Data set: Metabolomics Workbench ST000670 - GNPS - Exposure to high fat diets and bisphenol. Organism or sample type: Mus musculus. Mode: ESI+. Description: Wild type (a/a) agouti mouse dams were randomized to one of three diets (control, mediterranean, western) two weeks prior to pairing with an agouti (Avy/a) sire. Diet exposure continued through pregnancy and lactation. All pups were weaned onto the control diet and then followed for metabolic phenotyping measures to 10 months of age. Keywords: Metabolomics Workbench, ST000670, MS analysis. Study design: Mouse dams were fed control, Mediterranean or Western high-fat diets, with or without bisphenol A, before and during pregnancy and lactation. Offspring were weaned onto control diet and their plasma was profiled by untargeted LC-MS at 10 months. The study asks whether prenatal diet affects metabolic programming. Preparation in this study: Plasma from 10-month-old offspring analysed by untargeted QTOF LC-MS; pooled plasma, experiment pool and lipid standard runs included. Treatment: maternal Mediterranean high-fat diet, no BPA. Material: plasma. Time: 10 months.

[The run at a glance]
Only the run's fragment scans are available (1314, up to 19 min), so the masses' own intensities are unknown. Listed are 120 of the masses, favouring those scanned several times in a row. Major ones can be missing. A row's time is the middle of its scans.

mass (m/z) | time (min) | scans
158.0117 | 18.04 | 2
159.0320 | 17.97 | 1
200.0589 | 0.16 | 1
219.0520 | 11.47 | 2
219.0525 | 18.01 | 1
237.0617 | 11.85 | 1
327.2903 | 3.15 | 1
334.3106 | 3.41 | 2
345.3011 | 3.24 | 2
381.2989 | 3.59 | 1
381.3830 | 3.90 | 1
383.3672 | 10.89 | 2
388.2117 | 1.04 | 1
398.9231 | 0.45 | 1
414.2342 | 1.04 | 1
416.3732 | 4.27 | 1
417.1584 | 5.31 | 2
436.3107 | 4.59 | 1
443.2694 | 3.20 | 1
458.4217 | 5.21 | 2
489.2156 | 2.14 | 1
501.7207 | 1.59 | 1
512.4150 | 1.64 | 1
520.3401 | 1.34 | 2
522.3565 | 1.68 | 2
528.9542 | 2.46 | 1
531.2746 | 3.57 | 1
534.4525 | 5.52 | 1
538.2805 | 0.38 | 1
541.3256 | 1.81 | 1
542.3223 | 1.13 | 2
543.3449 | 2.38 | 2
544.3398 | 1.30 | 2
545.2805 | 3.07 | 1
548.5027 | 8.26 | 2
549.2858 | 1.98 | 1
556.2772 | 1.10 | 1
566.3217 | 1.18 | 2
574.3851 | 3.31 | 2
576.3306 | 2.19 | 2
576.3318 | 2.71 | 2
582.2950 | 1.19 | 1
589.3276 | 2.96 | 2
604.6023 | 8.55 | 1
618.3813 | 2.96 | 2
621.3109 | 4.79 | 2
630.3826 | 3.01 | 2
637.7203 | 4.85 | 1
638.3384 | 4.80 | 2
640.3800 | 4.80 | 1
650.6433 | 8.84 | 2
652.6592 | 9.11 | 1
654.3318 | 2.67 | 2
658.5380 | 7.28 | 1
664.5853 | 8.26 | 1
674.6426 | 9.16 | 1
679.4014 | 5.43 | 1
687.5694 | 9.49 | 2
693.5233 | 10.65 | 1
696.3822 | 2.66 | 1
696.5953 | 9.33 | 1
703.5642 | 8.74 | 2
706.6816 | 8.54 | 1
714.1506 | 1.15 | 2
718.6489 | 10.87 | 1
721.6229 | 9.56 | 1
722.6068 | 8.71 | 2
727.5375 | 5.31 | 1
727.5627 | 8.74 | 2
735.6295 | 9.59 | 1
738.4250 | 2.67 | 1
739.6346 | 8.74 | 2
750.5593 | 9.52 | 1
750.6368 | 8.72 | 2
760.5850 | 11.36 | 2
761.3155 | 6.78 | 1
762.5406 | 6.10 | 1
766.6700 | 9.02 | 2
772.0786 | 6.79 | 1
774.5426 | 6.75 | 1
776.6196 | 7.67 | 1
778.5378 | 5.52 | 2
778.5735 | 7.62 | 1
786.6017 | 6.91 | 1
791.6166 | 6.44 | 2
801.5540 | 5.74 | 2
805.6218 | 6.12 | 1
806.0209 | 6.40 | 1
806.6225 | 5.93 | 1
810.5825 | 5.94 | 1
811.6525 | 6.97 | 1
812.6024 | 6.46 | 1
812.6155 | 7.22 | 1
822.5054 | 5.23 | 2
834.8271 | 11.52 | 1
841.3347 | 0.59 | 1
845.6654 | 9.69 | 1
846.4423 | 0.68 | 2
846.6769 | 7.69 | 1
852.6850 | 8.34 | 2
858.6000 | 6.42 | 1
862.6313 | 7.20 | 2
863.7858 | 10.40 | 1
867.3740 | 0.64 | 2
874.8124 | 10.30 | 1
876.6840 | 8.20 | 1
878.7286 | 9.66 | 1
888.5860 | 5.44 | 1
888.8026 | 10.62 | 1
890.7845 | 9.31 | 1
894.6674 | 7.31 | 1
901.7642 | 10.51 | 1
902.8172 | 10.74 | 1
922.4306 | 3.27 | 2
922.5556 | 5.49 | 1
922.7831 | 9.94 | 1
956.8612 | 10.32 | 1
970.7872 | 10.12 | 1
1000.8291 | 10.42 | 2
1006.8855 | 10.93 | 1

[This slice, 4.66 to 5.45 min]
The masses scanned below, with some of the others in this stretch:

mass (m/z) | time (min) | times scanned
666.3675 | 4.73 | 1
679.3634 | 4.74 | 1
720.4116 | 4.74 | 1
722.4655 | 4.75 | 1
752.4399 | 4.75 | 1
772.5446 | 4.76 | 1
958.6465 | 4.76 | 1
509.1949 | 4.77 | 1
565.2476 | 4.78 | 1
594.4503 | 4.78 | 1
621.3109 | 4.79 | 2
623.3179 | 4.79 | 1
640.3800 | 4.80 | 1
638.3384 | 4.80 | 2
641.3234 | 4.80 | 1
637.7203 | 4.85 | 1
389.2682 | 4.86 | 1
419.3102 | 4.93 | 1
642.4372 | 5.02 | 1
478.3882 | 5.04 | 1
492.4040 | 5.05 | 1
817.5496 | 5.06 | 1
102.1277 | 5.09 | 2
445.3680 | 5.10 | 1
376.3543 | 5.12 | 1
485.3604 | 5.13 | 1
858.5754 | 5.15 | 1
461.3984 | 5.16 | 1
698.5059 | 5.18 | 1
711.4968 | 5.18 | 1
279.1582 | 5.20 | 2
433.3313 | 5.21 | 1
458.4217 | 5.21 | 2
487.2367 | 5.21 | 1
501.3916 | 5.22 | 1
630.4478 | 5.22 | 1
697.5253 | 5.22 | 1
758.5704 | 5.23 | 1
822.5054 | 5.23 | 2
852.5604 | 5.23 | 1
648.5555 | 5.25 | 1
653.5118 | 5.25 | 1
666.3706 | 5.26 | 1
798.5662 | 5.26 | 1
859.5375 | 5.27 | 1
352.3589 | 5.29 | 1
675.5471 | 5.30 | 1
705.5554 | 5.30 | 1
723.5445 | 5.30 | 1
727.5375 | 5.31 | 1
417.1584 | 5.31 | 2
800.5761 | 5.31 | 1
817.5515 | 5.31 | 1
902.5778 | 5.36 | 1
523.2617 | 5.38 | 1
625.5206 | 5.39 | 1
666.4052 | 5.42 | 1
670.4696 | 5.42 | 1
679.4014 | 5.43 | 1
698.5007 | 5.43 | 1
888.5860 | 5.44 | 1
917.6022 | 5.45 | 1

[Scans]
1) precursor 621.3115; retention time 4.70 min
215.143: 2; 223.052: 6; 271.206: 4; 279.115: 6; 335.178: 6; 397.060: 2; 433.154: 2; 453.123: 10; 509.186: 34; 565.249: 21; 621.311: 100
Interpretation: Ion C33H51O7P2+, likely [M+H]+ of C33H50O7P2; structure open. Likely class: Benzene and substituted derivatives.

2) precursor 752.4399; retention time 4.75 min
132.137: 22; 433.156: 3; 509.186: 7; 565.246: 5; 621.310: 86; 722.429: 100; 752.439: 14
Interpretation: Losses from the precursor: CH2O to 722.429. Fragments with one fitting formula: 132.137 C7H18NO+. Tentative formulas, best first: C36H66NO15+, score 0.10.

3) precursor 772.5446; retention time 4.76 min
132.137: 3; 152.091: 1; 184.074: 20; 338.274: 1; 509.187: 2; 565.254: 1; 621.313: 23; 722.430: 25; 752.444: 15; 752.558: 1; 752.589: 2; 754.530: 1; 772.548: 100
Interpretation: Tentative composition C42H79NO9P+. This scan alone may not settle the call.

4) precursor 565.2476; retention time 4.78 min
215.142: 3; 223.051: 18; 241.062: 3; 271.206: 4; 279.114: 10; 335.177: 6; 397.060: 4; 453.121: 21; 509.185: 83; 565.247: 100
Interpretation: Losses from the precursor: C4H8 to 509.185. Tentative composition C29H43O7P2+.

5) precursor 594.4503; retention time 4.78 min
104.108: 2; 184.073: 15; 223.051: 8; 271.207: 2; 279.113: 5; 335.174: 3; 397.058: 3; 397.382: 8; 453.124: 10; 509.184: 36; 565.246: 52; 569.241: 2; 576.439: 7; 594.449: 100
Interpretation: Losses from the precursor: H2O to 576.439. Tentative composition C31H65NO7P+.

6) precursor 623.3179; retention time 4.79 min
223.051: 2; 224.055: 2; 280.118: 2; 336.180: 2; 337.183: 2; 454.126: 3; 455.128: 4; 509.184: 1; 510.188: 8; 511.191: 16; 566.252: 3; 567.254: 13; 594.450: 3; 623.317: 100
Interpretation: Losses from the precursor: C4H8 to 567.254. Tentative composition C33H51O7P2+. The selected precursor is its M+2 isotope peak.

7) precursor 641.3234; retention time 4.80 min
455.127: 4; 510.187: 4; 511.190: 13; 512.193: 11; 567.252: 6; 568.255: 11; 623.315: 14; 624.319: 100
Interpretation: Tentative formulas, best first: C28H54N2O10PS+, score 0.21.

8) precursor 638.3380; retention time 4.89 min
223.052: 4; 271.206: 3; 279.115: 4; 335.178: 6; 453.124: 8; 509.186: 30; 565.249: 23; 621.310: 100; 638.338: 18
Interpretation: Elutes with scan 1, and the two masses fit one molecule, C33H50O7P2, as [M+H]+ there and [M+NH4]+ here. So this ion is probably C33H54NO7P2+.
Chance of each structure for C33H50O7P2 [M+NH4]+:
CC(C)(C)c1ccc(OP2OCC3(CO2)COP(=O)(Oc2ccc(C(C)(C)C)cc2C(C)(C)C)OC3)c(C(C)(C)C)c1, p=0.39
none of these, p=0.61

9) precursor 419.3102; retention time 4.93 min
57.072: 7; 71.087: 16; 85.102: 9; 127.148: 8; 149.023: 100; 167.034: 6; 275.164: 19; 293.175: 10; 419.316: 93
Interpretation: Fragments with one fitting formula: 127.148 C9H19+, 85.102 C6H13+.

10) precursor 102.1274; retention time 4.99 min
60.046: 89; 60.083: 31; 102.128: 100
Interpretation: Tentative composition C6H16N+.

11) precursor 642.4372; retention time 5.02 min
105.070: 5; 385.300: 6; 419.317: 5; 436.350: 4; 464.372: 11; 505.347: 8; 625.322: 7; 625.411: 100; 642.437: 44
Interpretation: Losses from the precursor: NH3 to 625.411. Tentative composition C38H60NO7+.
Chance of each structure for C38H56O7 [M+NH4]+:
CCCCCCCCCCCCCCCC(=O)OCC(O)C1OC(c2ccc(C)cc2)OC2COC(c3ccc(C)cc3)OC21 (in silico), p=0.10
none of these, p=0.90

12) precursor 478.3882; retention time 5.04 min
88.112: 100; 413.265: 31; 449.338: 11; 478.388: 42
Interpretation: Tentative composition C29H52NO4+. This scan alone may not settle the call.

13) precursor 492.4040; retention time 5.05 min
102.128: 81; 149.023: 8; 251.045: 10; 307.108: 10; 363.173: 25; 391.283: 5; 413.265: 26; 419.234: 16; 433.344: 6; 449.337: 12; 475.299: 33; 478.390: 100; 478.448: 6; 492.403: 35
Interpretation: Composition C30H54NO4+; not identified further. This scan alone may not settle the call.

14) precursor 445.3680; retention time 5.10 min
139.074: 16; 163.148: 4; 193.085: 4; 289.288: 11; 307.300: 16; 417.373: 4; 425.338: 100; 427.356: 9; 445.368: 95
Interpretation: Composition C29H49O3+; not identified further.

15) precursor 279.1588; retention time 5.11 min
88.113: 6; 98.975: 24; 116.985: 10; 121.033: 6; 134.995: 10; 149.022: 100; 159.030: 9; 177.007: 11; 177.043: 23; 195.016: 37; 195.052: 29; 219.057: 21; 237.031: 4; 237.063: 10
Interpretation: Composition C16H23O4+; not identified further. Much of the strong signal is not assigned to this ion.

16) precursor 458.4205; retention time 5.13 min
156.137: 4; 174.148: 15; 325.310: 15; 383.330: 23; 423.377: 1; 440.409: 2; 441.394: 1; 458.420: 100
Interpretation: Composition C27H56NO4+; not identified further. This scan alone may not settle the call.

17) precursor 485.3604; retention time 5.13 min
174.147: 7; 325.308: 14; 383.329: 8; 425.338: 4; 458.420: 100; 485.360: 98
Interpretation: Tentative composition C29H50NaO4+. Another ion of the same compound would help confirm this.

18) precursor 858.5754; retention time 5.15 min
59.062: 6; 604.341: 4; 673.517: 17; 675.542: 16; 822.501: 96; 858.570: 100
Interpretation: Tentative composition C50H76N5O7+. Another ion of the same compound would help confirm this.

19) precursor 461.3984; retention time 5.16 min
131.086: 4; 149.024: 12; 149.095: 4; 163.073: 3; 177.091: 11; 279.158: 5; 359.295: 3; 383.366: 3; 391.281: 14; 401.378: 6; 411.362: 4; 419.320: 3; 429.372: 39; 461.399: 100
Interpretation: Losses from the precursor: CH4O to 429.372, C2H4O2 to 401.378. Tentative composition C30H53O3+.
Chance of each structure for C30H52O3 [M+H]+:
Schleicherastatin 1, CCC(CC(O)C(C)C1CCC2C3C(OC)C=C4CC(O)CCC4(C)C3CCC12C)C(C)C, p=0.14
COC12OC(C)(CCCC(C)CCCC(C)CCCC(C)C)CCC1=C(C)C(=O)C(C)=C2C, p=0.08
COCc1c(C)c(C)c(O)c2c1OC(C)(CCCC(C)CCCC(C)CCCC(C)C)CC2, p=0.07
none of these, p=0.71

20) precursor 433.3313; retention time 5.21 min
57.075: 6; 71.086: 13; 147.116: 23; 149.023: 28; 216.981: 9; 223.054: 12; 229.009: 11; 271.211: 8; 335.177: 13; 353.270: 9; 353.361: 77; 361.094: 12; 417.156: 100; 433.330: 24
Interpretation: Composition C27H45O4+; not identified further. This scan alone may not settle the call. Much of the strong signal is not assigned to this ion.

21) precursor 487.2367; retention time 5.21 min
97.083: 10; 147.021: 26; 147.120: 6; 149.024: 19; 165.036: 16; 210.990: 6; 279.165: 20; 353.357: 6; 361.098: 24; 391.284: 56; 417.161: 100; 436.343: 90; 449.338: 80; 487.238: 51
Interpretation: Tentative composition C24H41O6P2+. This scan alone may not settle the call.

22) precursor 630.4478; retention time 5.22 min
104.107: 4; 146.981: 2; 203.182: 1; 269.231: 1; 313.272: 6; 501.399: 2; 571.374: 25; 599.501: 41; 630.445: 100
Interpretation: Losses from the precursor: C3H9N to 571.374. Tentative composition C32H66NNaO7P+. This scan alone may not settle the call.

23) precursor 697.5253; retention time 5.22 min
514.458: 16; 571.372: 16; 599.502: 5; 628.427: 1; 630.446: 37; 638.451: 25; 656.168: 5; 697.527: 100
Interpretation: Losses from the precursor: C3H9N to 638.451. Composition C37H75N2NaO6P+; not identified further.

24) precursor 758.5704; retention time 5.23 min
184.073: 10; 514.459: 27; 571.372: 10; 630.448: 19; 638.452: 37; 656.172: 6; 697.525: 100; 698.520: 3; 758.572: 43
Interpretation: Tentative composition C42H81NO8P+. This scan alone may not settle the call. Much of the strong signal is not assigned to this ion.

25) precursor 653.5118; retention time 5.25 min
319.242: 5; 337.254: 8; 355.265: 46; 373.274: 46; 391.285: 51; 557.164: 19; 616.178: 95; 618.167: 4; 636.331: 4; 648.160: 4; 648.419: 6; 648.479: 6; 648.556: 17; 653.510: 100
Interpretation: Tentative composition C42H69O5+.

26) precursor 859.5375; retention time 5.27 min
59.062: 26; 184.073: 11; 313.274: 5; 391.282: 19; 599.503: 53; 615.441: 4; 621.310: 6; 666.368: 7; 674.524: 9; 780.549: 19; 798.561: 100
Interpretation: Tentative composition C45H80O13P+. Another ion of the same compound would help confirm this.

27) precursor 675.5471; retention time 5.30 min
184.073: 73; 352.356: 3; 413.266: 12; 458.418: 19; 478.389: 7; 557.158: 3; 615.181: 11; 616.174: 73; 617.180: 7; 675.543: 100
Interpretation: Lipid: SM 32:1;O2 (C37H75N2O6P, [M+H]+). Sum composition; the individual chains are not resolved.

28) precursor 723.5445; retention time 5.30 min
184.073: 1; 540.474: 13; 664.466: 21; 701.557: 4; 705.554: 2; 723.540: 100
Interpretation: Ion C39H77N2NaO6P+, likely [M+Na]+ of C39H77N2O6P; structure open. Likely class: Sphingolipids.

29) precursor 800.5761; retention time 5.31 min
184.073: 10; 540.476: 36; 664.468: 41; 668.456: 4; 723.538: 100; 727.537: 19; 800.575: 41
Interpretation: Tentative composition C44H83NO9P+. This scan alone may not settle the call.

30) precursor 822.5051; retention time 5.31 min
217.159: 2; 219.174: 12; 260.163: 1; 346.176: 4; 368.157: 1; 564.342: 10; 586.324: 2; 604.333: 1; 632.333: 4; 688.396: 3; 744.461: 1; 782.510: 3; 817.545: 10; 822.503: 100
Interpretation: Tentative composition C48H69N3NaO7+.
Chance of each structure for C48H69N3O7 [M+Na]+:
CC(C)(C)c1cc(Cn2c(=O)n(Cc3cc(C(C)(C)C)c(O)c(C(C)(C)C)c3)c(=O)n(C(O)c3cc(C(C)(C)C)c(O)c(C(C)(C)C)c3)c2=O)cc(C(C)(C)C)c1O (in silico), p=0.05
CC(C)(C)c1cc(Cn2c(=O)n(Cc3cc(C(C)(C)C)c(O)c(C(C)(C)C)c3)c(=O)n(Cc3cc(C(C)(C)C)c(O)c(C(C)(C)CO)c3)c2=O)cc(C(C)(C)C)c1O (in silico), p=0.05
CC(C)(C)c1cc(Cn2c(=O)n(Cc3cc(C(C)(C)C)c(O)c(C(C)(C)C)c3)c(=O)n(Cc3cc(C(C)(C)C)c(O)c(C(C)(C)C)c3O)c2=O)cc(C(C)(C)C)c1O (in silico), p=0.03
none of these, p=0.87

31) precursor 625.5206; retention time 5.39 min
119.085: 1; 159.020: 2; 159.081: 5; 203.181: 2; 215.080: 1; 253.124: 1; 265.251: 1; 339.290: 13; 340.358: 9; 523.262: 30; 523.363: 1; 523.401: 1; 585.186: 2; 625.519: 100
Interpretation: Likely siloxane background ion. This scan alone may not settle the call.

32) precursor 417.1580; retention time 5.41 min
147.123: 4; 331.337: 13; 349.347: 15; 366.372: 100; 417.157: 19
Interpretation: Tentative composition C19H31O6P2+. This scan alone may not settle the call. Much of the strong signal is not assigned to this ion.

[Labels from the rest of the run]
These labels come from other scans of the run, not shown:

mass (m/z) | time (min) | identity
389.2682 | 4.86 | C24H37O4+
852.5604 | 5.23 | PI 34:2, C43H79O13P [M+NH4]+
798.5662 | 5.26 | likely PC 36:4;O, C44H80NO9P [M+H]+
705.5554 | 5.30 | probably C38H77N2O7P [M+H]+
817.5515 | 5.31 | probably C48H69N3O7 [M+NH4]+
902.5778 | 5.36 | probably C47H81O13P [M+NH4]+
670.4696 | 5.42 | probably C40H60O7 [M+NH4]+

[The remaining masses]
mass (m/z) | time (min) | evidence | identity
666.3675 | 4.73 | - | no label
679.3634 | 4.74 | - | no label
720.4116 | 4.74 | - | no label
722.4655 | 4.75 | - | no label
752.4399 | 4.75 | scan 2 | no label
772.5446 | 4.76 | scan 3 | tentatively C42H79NO9P+
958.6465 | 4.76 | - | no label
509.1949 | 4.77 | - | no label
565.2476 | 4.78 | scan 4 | tentatively C29H43O7P2+
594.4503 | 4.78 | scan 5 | tentatively C31H65NO7P+
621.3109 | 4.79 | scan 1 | probably C33H50O7P2 [M+H]+
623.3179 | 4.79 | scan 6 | perhaps an isotope peak of C33H51O7P2+
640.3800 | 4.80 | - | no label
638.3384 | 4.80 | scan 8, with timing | probably [M+NH4]+ of the molecule that gives 621.3109 (C33H50O7P2)
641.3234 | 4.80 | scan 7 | no label
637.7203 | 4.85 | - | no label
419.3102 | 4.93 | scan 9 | no label
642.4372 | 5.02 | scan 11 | tentatively C38H60NO7+
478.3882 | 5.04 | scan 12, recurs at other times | tentatively C29H52NO4+ (perhaps background, or a peak's tail)
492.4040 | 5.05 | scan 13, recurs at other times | probably C30H54NO4+ (perhaps background, or a peak's tail)
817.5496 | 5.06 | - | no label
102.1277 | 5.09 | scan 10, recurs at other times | tentatively C6H16N+ (perhaps background, or a peak's tail)
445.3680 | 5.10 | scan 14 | probably C29H49O3+
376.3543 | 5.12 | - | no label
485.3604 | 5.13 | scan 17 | tentatively C29H50NaO4+
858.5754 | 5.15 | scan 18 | tentatively C50H76N5O7+
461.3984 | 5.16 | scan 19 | tentatively C30H53O3+
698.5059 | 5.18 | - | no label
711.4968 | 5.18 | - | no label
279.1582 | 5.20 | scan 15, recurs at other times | probably C16H23O4+ (the spectrum may be mixed) (perhaps background, or a peak's tail)
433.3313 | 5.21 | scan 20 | probably C27H45O4+ (the spectrum may be mixed)
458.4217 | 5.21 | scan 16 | probably C27H56NO4+
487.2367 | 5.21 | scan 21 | tentatively C24H41O6P2+
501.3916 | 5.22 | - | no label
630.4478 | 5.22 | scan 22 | tentatively C32H66NNaO7P+
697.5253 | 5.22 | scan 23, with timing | probably [M+Na]+ of the molecule that gives 675.5471 (SM 32:1;O2)
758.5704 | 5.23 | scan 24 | tentatively C42H81NO8P+ (the spectrum may be mixed)
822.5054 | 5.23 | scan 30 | tentatively C48H69N3NaO7+
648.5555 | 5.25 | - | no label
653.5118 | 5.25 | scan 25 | tentatively C42H69O5+
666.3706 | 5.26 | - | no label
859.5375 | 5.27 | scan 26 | tentatively C45H80O13P+
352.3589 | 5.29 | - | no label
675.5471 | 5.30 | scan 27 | SM 32:1;O2, C37H75N2O6P [M+H]+
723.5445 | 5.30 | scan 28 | probably C39H77N2O6P [M+Na]+
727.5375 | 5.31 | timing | probably [M+Na]+ of the molecule that gives 705.5554 (C38H77N2O7P)
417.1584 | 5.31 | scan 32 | tentatively C19H31O6P2+ (the spectrum may be mixed)
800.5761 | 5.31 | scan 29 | tentatively C44H83NO9P+
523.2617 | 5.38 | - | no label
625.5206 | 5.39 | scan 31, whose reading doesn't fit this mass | no label
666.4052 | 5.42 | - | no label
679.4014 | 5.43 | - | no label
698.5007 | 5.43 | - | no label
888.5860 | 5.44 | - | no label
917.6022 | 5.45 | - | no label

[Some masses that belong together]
- At 4.79 min, 2 masses probably come from one molecule, C33H50O7P2: 621.3109 [M+H]+ and 638.3384 [M+NH4]+.
- At 5.30 min, 2 masses probably come from one molecule, SM 32:1;O2 (C37H75N2O6P): 675.5471 [M+H]+ and 697.5253 [M+Na]+.
- At 5.30 min, 2 masses probably come from one molecule, C38H77N2O7P: 705.5554 [M+H]+ and 727.5375 [M+Na]+.